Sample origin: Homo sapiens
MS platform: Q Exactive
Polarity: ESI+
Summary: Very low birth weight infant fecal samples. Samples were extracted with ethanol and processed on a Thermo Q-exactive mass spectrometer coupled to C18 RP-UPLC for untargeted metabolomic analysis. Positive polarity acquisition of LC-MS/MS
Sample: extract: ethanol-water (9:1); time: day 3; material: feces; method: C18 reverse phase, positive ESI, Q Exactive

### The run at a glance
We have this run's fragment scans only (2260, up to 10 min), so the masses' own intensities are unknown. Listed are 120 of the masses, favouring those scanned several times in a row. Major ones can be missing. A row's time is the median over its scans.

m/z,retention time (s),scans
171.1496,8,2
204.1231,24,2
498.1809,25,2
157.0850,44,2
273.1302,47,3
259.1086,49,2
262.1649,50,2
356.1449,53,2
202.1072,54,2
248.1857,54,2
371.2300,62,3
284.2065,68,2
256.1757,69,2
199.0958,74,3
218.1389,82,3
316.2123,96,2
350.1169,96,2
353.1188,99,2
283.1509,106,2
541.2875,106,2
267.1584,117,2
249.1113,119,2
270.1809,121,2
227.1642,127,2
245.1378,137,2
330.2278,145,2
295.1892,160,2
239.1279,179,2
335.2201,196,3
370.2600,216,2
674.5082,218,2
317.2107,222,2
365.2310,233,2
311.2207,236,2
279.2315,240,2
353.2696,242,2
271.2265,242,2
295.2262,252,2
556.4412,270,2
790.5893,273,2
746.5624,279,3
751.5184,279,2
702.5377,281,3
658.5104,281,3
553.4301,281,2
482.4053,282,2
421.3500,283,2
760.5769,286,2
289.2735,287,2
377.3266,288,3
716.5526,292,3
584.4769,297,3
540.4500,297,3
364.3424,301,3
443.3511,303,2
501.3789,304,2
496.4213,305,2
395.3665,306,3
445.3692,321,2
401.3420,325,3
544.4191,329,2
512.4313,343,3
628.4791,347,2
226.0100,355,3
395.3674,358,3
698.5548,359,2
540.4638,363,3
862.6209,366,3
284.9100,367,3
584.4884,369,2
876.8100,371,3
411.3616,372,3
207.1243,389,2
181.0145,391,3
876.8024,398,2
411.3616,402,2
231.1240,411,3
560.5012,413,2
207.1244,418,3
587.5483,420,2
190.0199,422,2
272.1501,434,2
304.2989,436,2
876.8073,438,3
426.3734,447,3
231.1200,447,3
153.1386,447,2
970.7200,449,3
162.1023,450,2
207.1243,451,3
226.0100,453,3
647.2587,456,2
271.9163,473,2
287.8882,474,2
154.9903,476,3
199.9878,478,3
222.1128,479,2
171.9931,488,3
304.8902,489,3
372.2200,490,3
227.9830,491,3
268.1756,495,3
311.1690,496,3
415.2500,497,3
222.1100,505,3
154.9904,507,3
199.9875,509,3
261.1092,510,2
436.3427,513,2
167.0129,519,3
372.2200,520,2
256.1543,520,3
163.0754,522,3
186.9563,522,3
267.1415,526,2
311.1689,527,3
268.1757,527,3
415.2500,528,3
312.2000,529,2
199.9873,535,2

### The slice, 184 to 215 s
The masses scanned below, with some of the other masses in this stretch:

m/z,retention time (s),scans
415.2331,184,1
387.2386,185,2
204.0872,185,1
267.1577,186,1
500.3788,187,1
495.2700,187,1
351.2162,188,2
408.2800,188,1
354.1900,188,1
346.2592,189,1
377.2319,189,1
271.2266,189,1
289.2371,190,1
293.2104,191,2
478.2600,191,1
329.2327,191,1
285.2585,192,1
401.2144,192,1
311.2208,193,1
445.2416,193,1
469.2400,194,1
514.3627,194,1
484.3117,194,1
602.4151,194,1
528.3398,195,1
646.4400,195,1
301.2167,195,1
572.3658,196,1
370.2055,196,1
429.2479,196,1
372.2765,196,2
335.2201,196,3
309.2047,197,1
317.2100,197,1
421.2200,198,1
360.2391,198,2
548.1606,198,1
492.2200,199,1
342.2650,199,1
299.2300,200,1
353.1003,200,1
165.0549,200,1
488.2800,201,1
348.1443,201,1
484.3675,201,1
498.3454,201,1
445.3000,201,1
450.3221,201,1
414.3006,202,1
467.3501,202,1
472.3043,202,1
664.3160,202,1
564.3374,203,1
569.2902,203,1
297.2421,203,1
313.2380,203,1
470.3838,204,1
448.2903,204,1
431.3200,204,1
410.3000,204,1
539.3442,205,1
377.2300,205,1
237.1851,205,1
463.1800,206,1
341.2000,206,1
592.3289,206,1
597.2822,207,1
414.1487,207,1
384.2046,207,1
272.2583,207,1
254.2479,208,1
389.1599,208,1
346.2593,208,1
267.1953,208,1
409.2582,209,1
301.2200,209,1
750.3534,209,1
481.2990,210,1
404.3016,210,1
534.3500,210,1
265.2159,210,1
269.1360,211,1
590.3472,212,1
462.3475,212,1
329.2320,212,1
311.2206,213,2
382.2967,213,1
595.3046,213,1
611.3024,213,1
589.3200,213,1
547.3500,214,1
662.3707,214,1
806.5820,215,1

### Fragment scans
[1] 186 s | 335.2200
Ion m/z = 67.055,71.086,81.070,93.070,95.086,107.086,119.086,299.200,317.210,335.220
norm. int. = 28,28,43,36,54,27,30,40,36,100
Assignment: The ion is C20H31O4+.
Fragment ions: 67.055 C5H7+; 71.086 C5H11+; 81.070 C6H9+; 93.070 C7H9+; 95.086 C7H11+; 107.086 C8H11+; 119.086 C9H11+; 299.200 C20H27O2+ loss of 2 H2O; 317.210 C20H29O3+ loss of H2O; 335.220 C20H31O4+ (precursor)

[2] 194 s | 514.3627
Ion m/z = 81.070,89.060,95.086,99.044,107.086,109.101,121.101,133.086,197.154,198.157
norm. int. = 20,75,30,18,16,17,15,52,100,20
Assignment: Ion C24H52NO10+, likely [M+NH4]+ of C24H48O10; structure open.
Fragment ions: 81.070 C6H9+; 89.060 C4H9O2+; 95.086 C7H11+; 99.044 C5H7O2+; 107.086 C8H11+; 109.101 C8H13+; 121.101 C9H13+; 133.086 C6H13O3+; 197.154 C12H21O2+

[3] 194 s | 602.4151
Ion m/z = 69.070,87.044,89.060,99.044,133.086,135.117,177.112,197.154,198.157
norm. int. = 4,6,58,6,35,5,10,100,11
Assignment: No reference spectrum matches. Formula candidates: C30H62NNaO7P+ 0.43. Low-mass fragments fit 135.117 C10H15+, 89.060 C4H9O2+, 87.044 C4H7O2+.

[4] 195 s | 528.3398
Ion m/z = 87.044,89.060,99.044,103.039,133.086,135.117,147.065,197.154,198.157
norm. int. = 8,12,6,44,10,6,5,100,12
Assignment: Ion C24H50NO11+, likely [M+NH4]+ of C24H46O11; structure open.
Fragment ions: 87.044 C4H7O2+; 89.060 C4H9O2+; 99.044 C5H7O2+; 103.039 C4H7O3+; 133.086 C6H13O3+; 135.117 C10H15+; 147.065 C6H11O4+; 197.154 C12H21O2+

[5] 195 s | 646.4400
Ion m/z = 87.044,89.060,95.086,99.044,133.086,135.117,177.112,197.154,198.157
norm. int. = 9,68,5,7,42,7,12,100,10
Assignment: Ion C30H64NO13+, likely [M+NH4]+ of C30H60O13; structure open.
Fragment ions: 87.044 C4H7O2+; 89.060 C4H9O2+; 95.086 C7H11+; 99.044 C5H7O2+; 133.086 C6H13O3+; 135.117 C10H15+; 177.112 C8H17O4+; 197.154 C12H21O2+
Possible structures for C30H60O13 [M+NH4]+ (probability): O=C(CCCCCCCCCO)OCCOCCOCCOCCOCCOCCOCCOCCOCCOCCO (in silico): 0.12; something else: 0.88

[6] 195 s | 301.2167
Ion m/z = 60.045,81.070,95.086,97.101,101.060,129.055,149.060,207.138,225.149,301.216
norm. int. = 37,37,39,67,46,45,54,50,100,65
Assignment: Ion formula probably C20H29O2+.
Fragment ions: 81.070 C6H9+; 95.086 C7H11+; 97.101 C7H13+; 101.060 C5H9O2+; 149.060 C9H9O2+; 207.138 C13H19O2+ loss of C7H10; 301.216 C20H29O2+ (precursor)

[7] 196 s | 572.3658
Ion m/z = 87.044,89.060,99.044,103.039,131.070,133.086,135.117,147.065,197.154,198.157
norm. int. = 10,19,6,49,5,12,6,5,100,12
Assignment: Ion C26H54NO12+, likely [M+NH4]+ of C26H50O12; structure open.
Fragment ions: 87.044 C4H7O2+; 89.060 C4H9O2+; 99.044 C5H7O2+; 103.039 C4H7O3+; 131.070 C6H11O3+; 133.086 C6H13O3+; 135.117 C10H15+; 147.065 C6H11O4+; 197.154 C12H21O2+

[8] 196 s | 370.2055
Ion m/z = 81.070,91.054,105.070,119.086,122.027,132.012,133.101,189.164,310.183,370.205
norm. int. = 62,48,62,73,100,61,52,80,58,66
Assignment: Ion C19H32NO4S+, likely [M+H]+ of C19H31NO4S; structure open.
Fragment ions: 81.070 C6H9+; 91.054 C7H7+; 105.070 C8H9+; 119.086 C9H11+; 122.027 C3H8NO2S+; 132.012 C4H6NO2S+; 133.101 C10H13+; 189.164 C14H21+; 310.183 C17H28NO2S+ loss of C2H4O2; 370.205 C19H32NO4S+ (precursor)
Possible structures for C19H31NO4S [M+H]+ (probability): CCCCCCCC=CC=CC=CC(CC(=O)O)SCC(N)C(=O)O (in silico): 0.14; something else: 0.86

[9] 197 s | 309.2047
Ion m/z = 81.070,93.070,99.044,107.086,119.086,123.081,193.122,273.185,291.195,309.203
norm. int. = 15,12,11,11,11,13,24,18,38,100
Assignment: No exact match. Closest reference: FA 18:3;O2 ([M+H-H2O]+ 293.2111), shifted by +15.9949 (+O). Ion formula C18H29O4+. The formula is firmer than the structure.
Fragment ions: 81.070 C6H9+; 93.070 C7H9+; 99.044 C5H7O2+; 107.086 C8H11+; 119.086 C9H11+; 123.081 C8H11O+; 193.122 C12H17O2+; 291.195 C18H27O3+ loss of H2O; 309.203 C18H29O4+ (precursor)

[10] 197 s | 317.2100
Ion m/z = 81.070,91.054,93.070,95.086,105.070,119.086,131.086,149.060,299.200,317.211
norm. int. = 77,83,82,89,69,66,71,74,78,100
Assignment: The ion is C20H29O3+.
Fragment ions: 81.070 C6H9+; 91.054 C7H7+; 93.070 C7H9+; 95.086 C7H11+; 105.070 C8H9+; 119.086 C9H11+; 131.086 C10H11+; 149.060 C9H9O2+; 299.200 C20H27O2+ loss of H2O; 317.211 C20H29O3+ (precursor)

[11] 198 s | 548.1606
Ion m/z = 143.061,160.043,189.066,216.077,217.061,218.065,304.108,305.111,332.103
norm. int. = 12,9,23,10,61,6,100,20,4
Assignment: Ion C27H26N5O6S+, likely [M+H]+ of C27H25N5O6S; structure open.

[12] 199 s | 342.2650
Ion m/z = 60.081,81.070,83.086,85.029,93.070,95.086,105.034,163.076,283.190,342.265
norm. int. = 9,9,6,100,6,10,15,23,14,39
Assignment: acylcarnitine; CAR 12:1; C19H35NO4; [M+H]+.
Fragment ions: 60.081 C3H10N+; 81.070 C6H9+; 83.086 C6H11+; 85.029 C4H5O2+; 93.070 C7H9+; 95.086 C7H11+; 105.034 C7H5O+; 163.076 C10H11O2+; 283.190 C16H27O4+ loss of C3H9N; 342.265 C19H36NO4+ (precursor)

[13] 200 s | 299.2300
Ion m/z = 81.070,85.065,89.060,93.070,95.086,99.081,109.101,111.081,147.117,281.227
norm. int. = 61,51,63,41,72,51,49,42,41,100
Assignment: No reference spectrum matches. No formula scored well. Low-mass fragments fit 95.086 C7H11+, 93.070 C7H9+, 89.060 C4H9O2+, 81.070 C6H9+.

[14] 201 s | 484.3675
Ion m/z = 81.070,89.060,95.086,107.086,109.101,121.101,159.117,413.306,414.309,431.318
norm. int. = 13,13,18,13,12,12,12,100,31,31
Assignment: Ion C27H50NO6+, likely [M+NH4]+ of C27H46O6; structure open. Class: Steroids and steroid derivatives.
Fragment ions: 81.070 C6H9+; 95.086 C7H11+; 107.086 C8H11+; 109.101 C8H13+; 121.101 C9H13+; 159.117 C12H15+; 413.306 C27H41O3+; 431.318 C27H43O4+ loss of 2 H2O + NH3
Possible structures for C27H46O6 [M+NH4]+ (probability): CC(CCCC(C)(O)C(=O)O)C1CCC2C3C(O)CC4CC(O)CCC4(C)C3CC(O)C12C: 0.10; CC(CCC(O)C(C)C(=O)O)C1CCC2C3C(O)CC4CC(O)CCC4(C)C3CC(O)C12C: 0.05; CCC1C(O)C2C(CC(O)C3(C)C(C(C)CC(CO)C(=O)O)CCC23)C2(C)CCC(O)CC12: 0.05; something else: 0.80

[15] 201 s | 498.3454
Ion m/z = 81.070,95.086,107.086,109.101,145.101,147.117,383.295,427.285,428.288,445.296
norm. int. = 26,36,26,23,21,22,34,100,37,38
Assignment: Ion C27H48NO7+, likely [M+NH4]+ of C27H44O7; structure open. Class: Steroids and steroid derivatives.
Fragment ions: 81.070 C6H9+; 95.086 C7H11+; 107.086 C8H11+; 109.101 C8H13+; 145.101 C11H13+; 147.117 C11H15+; 383.295 C26H39O2+; 427.285 C27H39O4+; 445.296 C27H41O5+ loss of 2 H2O + NH3
Possible structures for C27H44O7 [M+NH4]+ (probability): CC(CCCC(C(=O)O)C(=O)O)C1CCC2C3C(O)CC4CC(O)CCC4(C)C3CC(O)C12C (in silico): 0.13; something else: 0.87

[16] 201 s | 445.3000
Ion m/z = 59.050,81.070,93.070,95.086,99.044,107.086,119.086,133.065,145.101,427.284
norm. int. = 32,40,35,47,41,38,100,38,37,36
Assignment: Comes out with scan 15, and the two masses fit one molecule, C27H44O7, as [M+NH4]+ there and [M+H-2H2O]+ here. From this scan alone: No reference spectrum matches. No formula scored well. Low-mass fragments fit 145.101 C11H13+, 119.086 C9H11+, 107.086 C8H11+, 95.086 C7H11+, 93.070 C7H9+, 81.070 C6H9+, 59.050 C3H7O+.

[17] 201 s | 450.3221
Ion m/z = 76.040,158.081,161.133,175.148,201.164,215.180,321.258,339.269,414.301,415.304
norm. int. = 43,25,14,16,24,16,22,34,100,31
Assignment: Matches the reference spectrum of Glycoursodeoxycholic acid. Formula C26H43NO5, ion [M+H]+, structure CC(CCC(=O)NCC(=O)O)C1CCC2C3C(O)CC4CC(O)CCC4(C)C3CCC12C.
Fragment ions: 76.040 C2H6NO2+; 158.081 C7H12NO3+; 161.133 C12H17+; 175.148 C13H19+; 201.164 C15H21+; 215.180 C16H23+; 321.258 C24H33+; 339.269 C24H35O+; 414.301 C26H40NO3+ loss of 2 H2O

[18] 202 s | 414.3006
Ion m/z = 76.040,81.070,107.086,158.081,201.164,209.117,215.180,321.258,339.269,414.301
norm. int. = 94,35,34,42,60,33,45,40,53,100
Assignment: Elutes with scan 17, and the two masses fit one molecule, C26H43NO5, as [M+H]+ there and [M+H-2H2O]+ here. That would make the ion C26H40NO3+.
Fragment ions: 76.040 C2H6NO2+; 81.070 C6H9+; 107.086 C8H11+; 158.081 C7H12NO3+; 201.164 C15H21+; 209.117 C12H17O3+; 215.180 C16H23+; 321.258 C24H33+ loss of C2H7NO3; 339.269 C24H35O+ loss of C2H5NO2; 414.301 C26H40NO3+ (precursor)

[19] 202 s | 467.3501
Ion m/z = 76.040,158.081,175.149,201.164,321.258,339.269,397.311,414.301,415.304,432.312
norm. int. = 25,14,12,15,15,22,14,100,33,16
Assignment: Appears at about the same time as scan 17, and the two masses fit one molecule, C26H43NO5, as [M+H]+ there and [M+NH4]+ here. [M+NH4]+ of C26H43NO5; probably Glycoursodeoxycholic acid, CC(CCC(=O)NCC(=O)O)C1CCC2C3C(O)CC4CC(O)CCC4(C)C3CCC12C or a near isomer. Class: Steroids and steroid derivatives.
Fragment ions: 76.040 C2H6NO2+; 158.081 C7H12NO3+; 175.149 C13H19+; 201.164 C15H21+; 321.258 C24H33+; 339.269 C24H35O+; 414.301 C26H40NO3+ loss of 2 H2O + NH3; 432.312 C26H42NO4+ loss of H2O + NH3

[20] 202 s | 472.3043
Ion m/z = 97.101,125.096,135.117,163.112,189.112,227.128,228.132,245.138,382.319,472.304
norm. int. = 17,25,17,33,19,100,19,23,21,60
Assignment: Comes out with scan 17, and together they fit one molecule, C26H43NO5, as [M+H]+ there and [M+Na]+ here. Without that clue: Tentatively glycodeoxycholic acid, CC(CCC(=O)NCC(=O)O)C1CCC2C3CCC4CC(O)CCC4(C)C3CC(O)C12C or a related isomer (C26H43NO5, [M+Na]+). Another ion of the same compound would help confirm this.
Fragment ions: 97.101 C7H13+; 125.096 C8H13O+; 135.117 C10H15+; 163.112 C11H15O+; 189.112 C9H17O4+; 227.128 C12H19O4+; 245.138 C12H21O5+; 382.319 C25H43NaO+•; 472.304 C26H43NNaO5+ (precursor)

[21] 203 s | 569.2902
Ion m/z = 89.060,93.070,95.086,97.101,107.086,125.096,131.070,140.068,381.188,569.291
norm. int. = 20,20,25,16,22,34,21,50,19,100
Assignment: Ion formula probably C27H46NaO11+. Another ion of the same compound would help confirm this.
Fragment ions: 89.060 C4H9O2+; 93.070 C7H9+; 95.086 C7H11+; 97.101 C7H13+; 107.086 C8H11+; 125.096 C8H13O+; 131.070 C6H11O3+; 381.188 C18H30NaO7+; 569.291 C27H46NaO11+ (precursor)

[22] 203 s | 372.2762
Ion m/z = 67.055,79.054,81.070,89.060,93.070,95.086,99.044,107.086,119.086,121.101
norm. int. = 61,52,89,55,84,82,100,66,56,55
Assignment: Ion formula probably C20H38NO5+.
Fragment ions: 67.055 C5H7+; 79.054 C6H7+; 81.070 C6H9+; 93.070 C7H9+; 95.086 C7H11+; 99.044 C5H7O2+; 107.086 C8H11+; 119.086 C9H11+; 121.101 C9H13+

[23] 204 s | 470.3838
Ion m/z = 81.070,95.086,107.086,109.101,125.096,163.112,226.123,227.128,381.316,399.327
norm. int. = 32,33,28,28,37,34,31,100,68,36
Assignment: Ion C27H52NO5+, likely [M+NH4]+ of C27H48O5; structure open.
Fragment ions: 81.070 C6H9+; 95.086 C7H11+; 107.086 C8H11+; 109.101 C8H13+; 125.096 C8H13O+; 163.112 C11H15O+; 227.128 C12H19O4+; 381.316 C27H41O+; 399.327 C27H43O2+

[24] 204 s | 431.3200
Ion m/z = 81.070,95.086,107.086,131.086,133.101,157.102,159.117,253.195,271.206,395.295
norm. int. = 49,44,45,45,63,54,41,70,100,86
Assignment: Appears at about the same time as scan 14, and the two masses fit one molecule, C27H46O6, as [M+NH4]+ there and [M+H-2H2O]+ here. From this scan alone: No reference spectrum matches. No formula scored well. Low-mass fragments fit 159.117 C12H15+, 157.102 C12H13+, 133.101 C10H13+, 131.086 C10H11+, 107.086 C8H11+, 95.086 C7H11+, 81.070 C6H9+.

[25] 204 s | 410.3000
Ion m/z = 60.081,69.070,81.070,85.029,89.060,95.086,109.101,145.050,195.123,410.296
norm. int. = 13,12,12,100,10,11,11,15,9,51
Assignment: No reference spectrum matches. Formula candidates: C22H40N3O4+ 0.10. Low-mass fragments fit 109.101 C8H13+, 95.086 C7H11+, 89.060 C4H9O2+, 85.029 C4H5O2+, 81.070 C6H9+, 69.070 C5H9+, 60.081 C3H10N+.

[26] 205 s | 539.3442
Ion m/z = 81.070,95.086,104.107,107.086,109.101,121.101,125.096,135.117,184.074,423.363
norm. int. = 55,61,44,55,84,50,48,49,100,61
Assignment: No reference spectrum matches. No formula scored well. Low-mass fragments fit 135.117 C10H15+, 121.101 C9H13+, 109.101 C8H13+, 107.086 C8H11+, 104.107 C5H14NO+, 95.086 C7H11+, 81.070 C6H9+.

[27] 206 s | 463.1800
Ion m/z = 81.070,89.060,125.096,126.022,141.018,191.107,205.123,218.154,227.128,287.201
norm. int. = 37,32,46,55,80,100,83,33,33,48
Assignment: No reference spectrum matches. No formula scored well. Low-mass fragments fit 89.060 C4H9O2+, 81.070 C6H9+.

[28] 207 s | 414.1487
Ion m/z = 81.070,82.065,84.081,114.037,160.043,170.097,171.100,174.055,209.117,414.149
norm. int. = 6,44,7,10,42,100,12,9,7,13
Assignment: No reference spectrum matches. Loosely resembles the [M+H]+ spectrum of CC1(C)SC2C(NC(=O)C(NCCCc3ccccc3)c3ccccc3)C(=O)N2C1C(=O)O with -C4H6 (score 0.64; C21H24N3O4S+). Formula candidates: C21H24N3O4S+ 0.63. The first would be C21H23N3O4S as [M+H]+. Under C21H24N3O4S+: peaks explained: 209.117 C12H17O3+, 174.055 C10H8NO2+, 170.097 C12H12N+, 160.043 C6H10NO2S+, 114.037 C5H8NS+, 84.081 C5H10N+, 82.065 C5H8N+, 81.070 C6H9+.

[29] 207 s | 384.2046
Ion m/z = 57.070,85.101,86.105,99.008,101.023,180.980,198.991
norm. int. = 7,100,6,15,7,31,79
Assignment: Ion C16H34NO7S+, likely [M+NH4]+ of C16H30O7S; structure open. Class: Fatty Acyls.
Fragment ions: 57.070 C4H9+; 85.101 C6H13+; 99.008 C4H3O3+; 101.023 C4H5O3+; 180.980 C4H5O6S+; 198.991 C4H7O7S+
Possible structures for C16H30O7S [M+NH4]+ (probability): 1,4-di(hexan-2-yloxy)-1,4-dioxobutane-2-sulfonic acid, CCCCC(C)OC(=O)CC(C(=O)OC(C)CCCC)S(=O)(=O)O: 0.06; CC(C)CC(C)OC(=O)CC(C(=O)OC(C)CC(C)C)S(=O)(=O)O: 0.05; 1,4-bis(2-ethylbutoxy)-1,4-dioxobutane-2-sulfonic acid, CCC(CC)COC(=O)CC(C(=O)OCC(CC)CC)S(=O)(=O)O: 0.04; 1,4-dihexoxy-1,4-dioxobutane-2-sulfonic acid, CCCCCCOC(=O)CC(C(=O)OCCCCCC)S(=O)(=O)O: 0.03; CC(OC(=O)CC(C(=O)OC(C)C(C)(C)C)S(=O)(=O)O)C(C)(C)C: 0.03; something else: 0.79

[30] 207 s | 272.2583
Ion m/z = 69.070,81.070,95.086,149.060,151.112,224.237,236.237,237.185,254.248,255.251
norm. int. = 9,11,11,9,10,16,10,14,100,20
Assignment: Ion C16H34NO2+, likely [M+H]+ of C16H33NO2; structure open.
Fragment ions: 69.070 C5H9+; 81.070 C6H9+; 95.086 C7H11+; 224.237 C15H30N+ loss of CH4O2; 236.237 C16H30N+ loss of 2 H2O; 254.248 C16H32NO+ loss of H2O

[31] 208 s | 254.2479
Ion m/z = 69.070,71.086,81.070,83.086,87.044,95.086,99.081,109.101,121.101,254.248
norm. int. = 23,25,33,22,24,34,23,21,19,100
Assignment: Elutes with scan 30, and the two masses fit one molecule, C16H33NO2, as [M+H]+ there and [M+H-H2O]+ here. That would make the ion C16H32NO+.
Fragment ions: 69.070 C5H9+; 71.086 C5H11+; 81.070 C6H9+; 83.086 C6H11+; 95.086 C7H11+; 99.081 C6H11O+; 109.101 C8H13+; 121.101 C9H13+; 254.248 C16H32NO+ (precursor)

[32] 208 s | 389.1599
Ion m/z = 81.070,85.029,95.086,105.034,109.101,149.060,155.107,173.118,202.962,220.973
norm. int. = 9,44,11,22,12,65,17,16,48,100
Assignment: Elutes with scan 29, and the two masses fit one molecule, C16H30O7S, as [M+NH4]+ there and [M+Na]+ here. That would make the ion C16H30NaO7S+.
Fragment ions: 81.070 C6H9+; 85.029 C4H5O2+; 95.086 C7H11+; 105.034 C7H5O+; 109.101 C8H13+; 149.060 C9H9O2+; 155.107 C9H15O2+; 173.118 C9H17O3+; 202.962 C4H4NaO6S+; 220.973 C4H6NaO7S+

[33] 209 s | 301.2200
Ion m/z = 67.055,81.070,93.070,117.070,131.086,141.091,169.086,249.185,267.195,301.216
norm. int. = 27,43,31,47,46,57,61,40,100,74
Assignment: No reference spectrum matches. No formula scored well. Low-mass fragments fit 93.070 C7H9+, 81.070 C6H9+, 67.055 C5H7+.

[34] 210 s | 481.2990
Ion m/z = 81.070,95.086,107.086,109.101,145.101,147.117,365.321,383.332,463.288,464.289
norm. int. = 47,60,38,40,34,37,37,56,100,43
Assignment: Ion C27H45O5S+, likely [M+H-2H2O]+ of C27H48O7S; structure open. Class: Steroids and steroid derivatives.
Fragment ions: 81.070 C6H9+; 95.086 C7H11+; 107.086 C8H11+; 109.101 C8H13+; 145.101 C11H13+; 147.117 C11H15+; 383.332 C27H43O+ loss of H2O4S; 463.288 C27H43O4S+ loss of H2O
Possible structures for C27H48O7S [M+H-2H2O]+ (probability): CC(CCCC(C)C1CCC2C3C(O)CC4CC(O)CCC4(C)C3CC(O)C12C)COS(=O)(=O)O (in silico): 0.10; something else: 0.90

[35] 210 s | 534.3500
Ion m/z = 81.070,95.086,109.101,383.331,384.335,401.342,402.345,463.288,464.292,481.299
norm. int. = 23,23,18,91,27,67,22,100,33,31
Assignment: Comes out with scan 34, and the two masses fit one molecule, C27H48O7S, as [M+H-2H2O]+ there and [M+NH4]+ here. The ion is then C27H52NO7S+.
Fragment ions: 81.070 C6H9+; 95.086 C7H11+; 109.101 C8H13+; 463.288 C27H43O4S+; 481.299 C27H45O5S+ loss of 2 H2O + NH3
Possible structures for C27H48O7S [M+NH4]+ (probability): CC(CCCC(C)C1CCC2C3C(O)CC4CC(O)CCC4(C)C3CC(O)C12C)COS(=O)(=O)O (in silico): 0.13; something else: 0.87

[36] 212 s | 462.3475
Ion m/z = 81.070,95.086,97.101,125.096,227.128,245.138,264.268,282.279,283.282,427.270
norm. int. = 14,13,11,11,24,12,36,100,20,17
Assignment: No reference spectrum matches. No formula scored well. Low-mass fragments fit 97.101 C7H13+, 95.086 C7H11+, 81.070 C6H9+.

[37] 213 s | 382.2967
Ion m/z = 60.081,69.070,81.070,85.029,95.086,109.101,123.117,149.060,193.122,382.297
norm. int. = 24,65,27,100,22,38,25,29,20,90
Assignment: Ion formula probably C22H40NO4+.
Fragment ions: 60.081 C3H10N+; 69.070 C5H9+; 81.070 C6H9+; 85.029 C4H5O2+; 95.086 C7H11+; 109.101 C8H13+; 123.117 C9H15+; 149.060 C9H9O2+; 193.122 C12H17O2+; 382.297 C22H40NO4+ (precursor)

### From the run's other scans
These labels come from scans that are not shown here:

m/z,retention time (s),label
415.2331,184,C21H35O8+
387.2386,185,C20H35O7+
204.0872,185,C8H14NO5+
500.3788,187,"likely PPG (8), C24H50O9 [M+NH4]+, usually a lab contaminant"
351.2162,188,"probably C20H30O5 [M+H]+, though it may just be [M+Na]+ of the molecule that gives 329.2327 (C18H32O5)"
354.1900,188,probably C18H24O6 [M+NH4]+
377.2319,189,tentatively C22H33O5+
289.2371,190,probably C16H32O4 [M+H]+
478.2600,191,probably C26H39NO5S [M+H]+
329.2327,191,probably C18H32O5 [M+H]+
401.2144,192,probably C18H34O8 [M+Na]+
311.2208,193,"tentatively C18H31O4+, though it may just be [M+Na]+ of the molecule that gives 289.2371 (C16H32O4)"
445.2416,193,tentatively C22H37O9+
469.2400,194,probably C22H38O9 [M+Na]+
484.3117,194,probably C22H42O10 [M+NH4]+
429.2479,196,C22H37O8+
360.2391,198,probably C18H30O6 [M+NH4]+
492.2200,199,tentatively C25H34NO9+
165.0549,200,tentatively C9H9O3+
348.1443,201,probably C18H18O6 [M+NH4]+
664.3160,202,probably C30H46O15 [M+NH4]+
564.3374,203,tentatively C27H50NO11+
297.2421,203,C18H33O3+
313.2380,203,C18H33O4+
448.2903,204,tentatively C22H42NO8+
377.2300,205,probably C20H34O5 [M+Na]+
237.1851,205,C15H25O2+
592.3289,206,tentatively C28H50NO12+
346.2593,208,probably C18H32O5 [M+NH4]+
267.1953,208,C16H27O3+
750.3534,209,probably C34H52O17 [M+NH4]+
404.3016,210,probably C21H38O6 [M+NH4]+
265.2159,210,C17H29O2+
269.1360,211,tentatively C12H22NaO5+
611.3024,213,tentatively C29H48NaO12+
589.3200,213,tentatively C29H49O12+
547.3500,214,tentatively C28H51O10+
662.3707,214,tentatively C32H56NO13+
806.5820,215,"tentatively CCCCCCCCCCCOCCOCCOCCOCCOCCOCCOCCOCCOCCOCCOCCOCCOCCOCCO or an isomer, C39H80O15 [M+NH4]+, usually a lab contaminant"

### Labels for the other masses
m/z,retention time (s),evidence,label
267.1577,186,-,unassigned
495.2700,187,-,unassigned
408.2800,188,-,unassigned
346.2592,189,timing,probably [M+NH4]+ of the molecule that gives 329.2327 (C18H32O5)
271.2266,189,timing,probably [M+H-H2O]+ of the molecule that gives 289.2371 (C16H32O4)
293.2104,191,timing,probably [M+H-2H2O]+ of the molecule that gives 329.2327 (C18H32O5)
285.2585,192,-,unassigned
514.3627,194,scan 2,probably C24H48O10 [M+NH4]+
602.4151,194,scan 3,unassigned
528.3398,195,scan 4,probably C24H46O11 [M+NH4]+
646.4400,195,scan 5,probably C30H60O13 [M+NH4]+
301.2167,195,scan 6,tentatively C20H29O2+
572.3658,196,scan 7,probably C26H50O12 [M+NH4]+
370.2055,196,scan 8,probably C19H31NO4S [M+H]+
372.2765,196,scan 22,tentatively C20H38NO5+
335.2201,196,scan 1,C20H31O4+
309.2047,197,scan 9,C18H29O4+
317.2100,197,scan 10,C20H29O3+
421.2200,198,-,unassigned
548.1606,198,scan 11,probably C27H25N5O6S [M+H]+
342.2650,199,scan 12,"CAR 12:1, C19H35NO4 [M+H]+"
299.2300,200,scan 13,unassigned
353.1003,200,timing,probably [M+Na]+ of the molecule that gives 348.1443 (C18H18O6)
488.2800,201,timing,probably [M+K]+ of the molecule that gives 450.3221 (putatively Glycoursodeoxycholic acid)
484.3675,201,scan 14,probably C27H46O6 [M+NH4]+
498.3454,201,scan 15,probably C27H44O7 [M+NH4]+
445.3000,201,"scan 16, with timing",probably [M+H-2H2O]+ of the molecule that gives 498.3454 (C27H44O7)
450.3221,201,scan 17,"putatively Glycoursodeoxycholic acid, C26H43NO5 [M+H]+"
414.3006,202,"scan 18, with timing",probably [M+H-2H2O]+ of the molecule that gives 450.3221 (putatively Glycoursodeoxycholic acid)
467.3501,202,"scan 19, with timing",probably [M+NH4]+ of the molecule that gives 450.3221 (putatively Glycoursodeoxycholic acid)
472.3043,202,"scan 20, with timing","tentatively glycodeoxycholic acid or an isomer, C26H43NO5 [M+Na]+, though it may just be [M+Na]+ of the molecule that gives 450.3221 (putatively Glycoursodeoxycholic acid)"
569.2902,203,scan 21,tentatively C27H46NaO11+
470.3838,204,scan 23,probably C27H48O5 [M+NH4]+
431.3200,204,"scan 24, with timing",probably [M+H-2H2O]+ of the molecule that gives 484.3675 (C27H46O6)
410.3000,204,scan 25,unassigned
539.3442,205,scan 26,unassigned
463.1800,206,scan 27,unassigned
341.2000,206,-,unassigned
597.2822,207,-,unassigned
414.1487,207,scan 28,unassigned
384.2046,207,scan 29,probably C16H30O7S [M+NH4]+
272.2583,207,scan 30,probably C16H33NO2 [M+H]+
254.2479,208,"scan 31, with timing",probably [M+H-H2O]+ of the molecule that gives 272.2583 (C16H33NO2)
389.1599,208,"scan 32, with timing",probably [M+Na]+ of the molecule that gives 384.2046 (C16H30O7S)
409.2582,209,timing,probably [M+Na]+ of the molecule that gives 404.3016 (C21H38O6)
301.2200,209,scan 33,unassigned
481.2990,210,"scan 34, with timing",probably [M+H-2H2O]+ of the molecule that gives 534.3500 (C27H48O7S)
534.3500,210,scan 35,probably C27H48O7S [M+NH4]+
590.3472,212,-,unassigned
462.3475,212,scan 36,unassigned
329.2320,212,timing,probably [M+H]+ of the molecule that gives 346.2593 (C18H32O5)
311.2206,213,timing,probably [M+H-H2O]+ of the molecule that gives 346.2593 (C18H32O5)
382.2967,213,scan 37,tentatively C22H40NO4+
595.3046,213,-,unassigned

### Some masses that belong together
- At 190 s, 2 masses probably come from one molecule, C16H32O4: 289.2371 [M+H]+ and 271.2266 [M+H-H2O]+.
- At 191 s, 3 masses probably come from one molecule, C18H32O5: 329.2327 [M+H]+, 346.2592 [M+NH4]+ and 293.2104 [M+H-2H2O]+.
- At 201 s, 2 masses probably come from one molecule, C18H18O6: 348.1443 [M+NH4]+ and 353.1003 [M+Na]+.
- At 201 s, 2 masses probably come from one molecule, C27H46O6: 484.3675 [M+NH4]+ and 431.3200 [M+H-2H2O]+.
- At 201 s, 2 masses probably come from one molecule, C27H44O7: 498.3454 [M+NH4]+ and 445.3000 [M+H-2H2O]+.
- At 201 s, 4 masses probably come from one molecule, putatively Glycoursodeoxycholic acid (C26H43NO5): 450.3221 [M+H]+, 467.3501 [M+NH4]+, 488.2800 [M+K]+ and 414.3006 [M+H-2H2O]+.
- At 207 s, 2 masses probably come from one molecule, C16H30O7S: 384.2046 [M+NH4]+ and 389.1599 [M+Na]+.
- At 207 s, 2 masses probably come from one molecule, C16H33NO2: 272.2583 [M+H]+ and 254.2479 [M+H-H2O]+.
- At 208 s, 3 masses probably come from one molecule, C18H32O5: 346.2593 [M+NH4]+, 329.2320 [M+H]+ and 311.2206 [M+H-H2O]+.
- At 210 s, 2 masses probably come from one molecule, C21H38O6: 404.3016 [M+NH4]+ and 409.2582 [M+Na]+.
- At 210 s, 2 masses probably come from one molecule, C27H48O7S: 534.3500 [M+NH4]+ and 481.2990 [M+H-2H2O]+.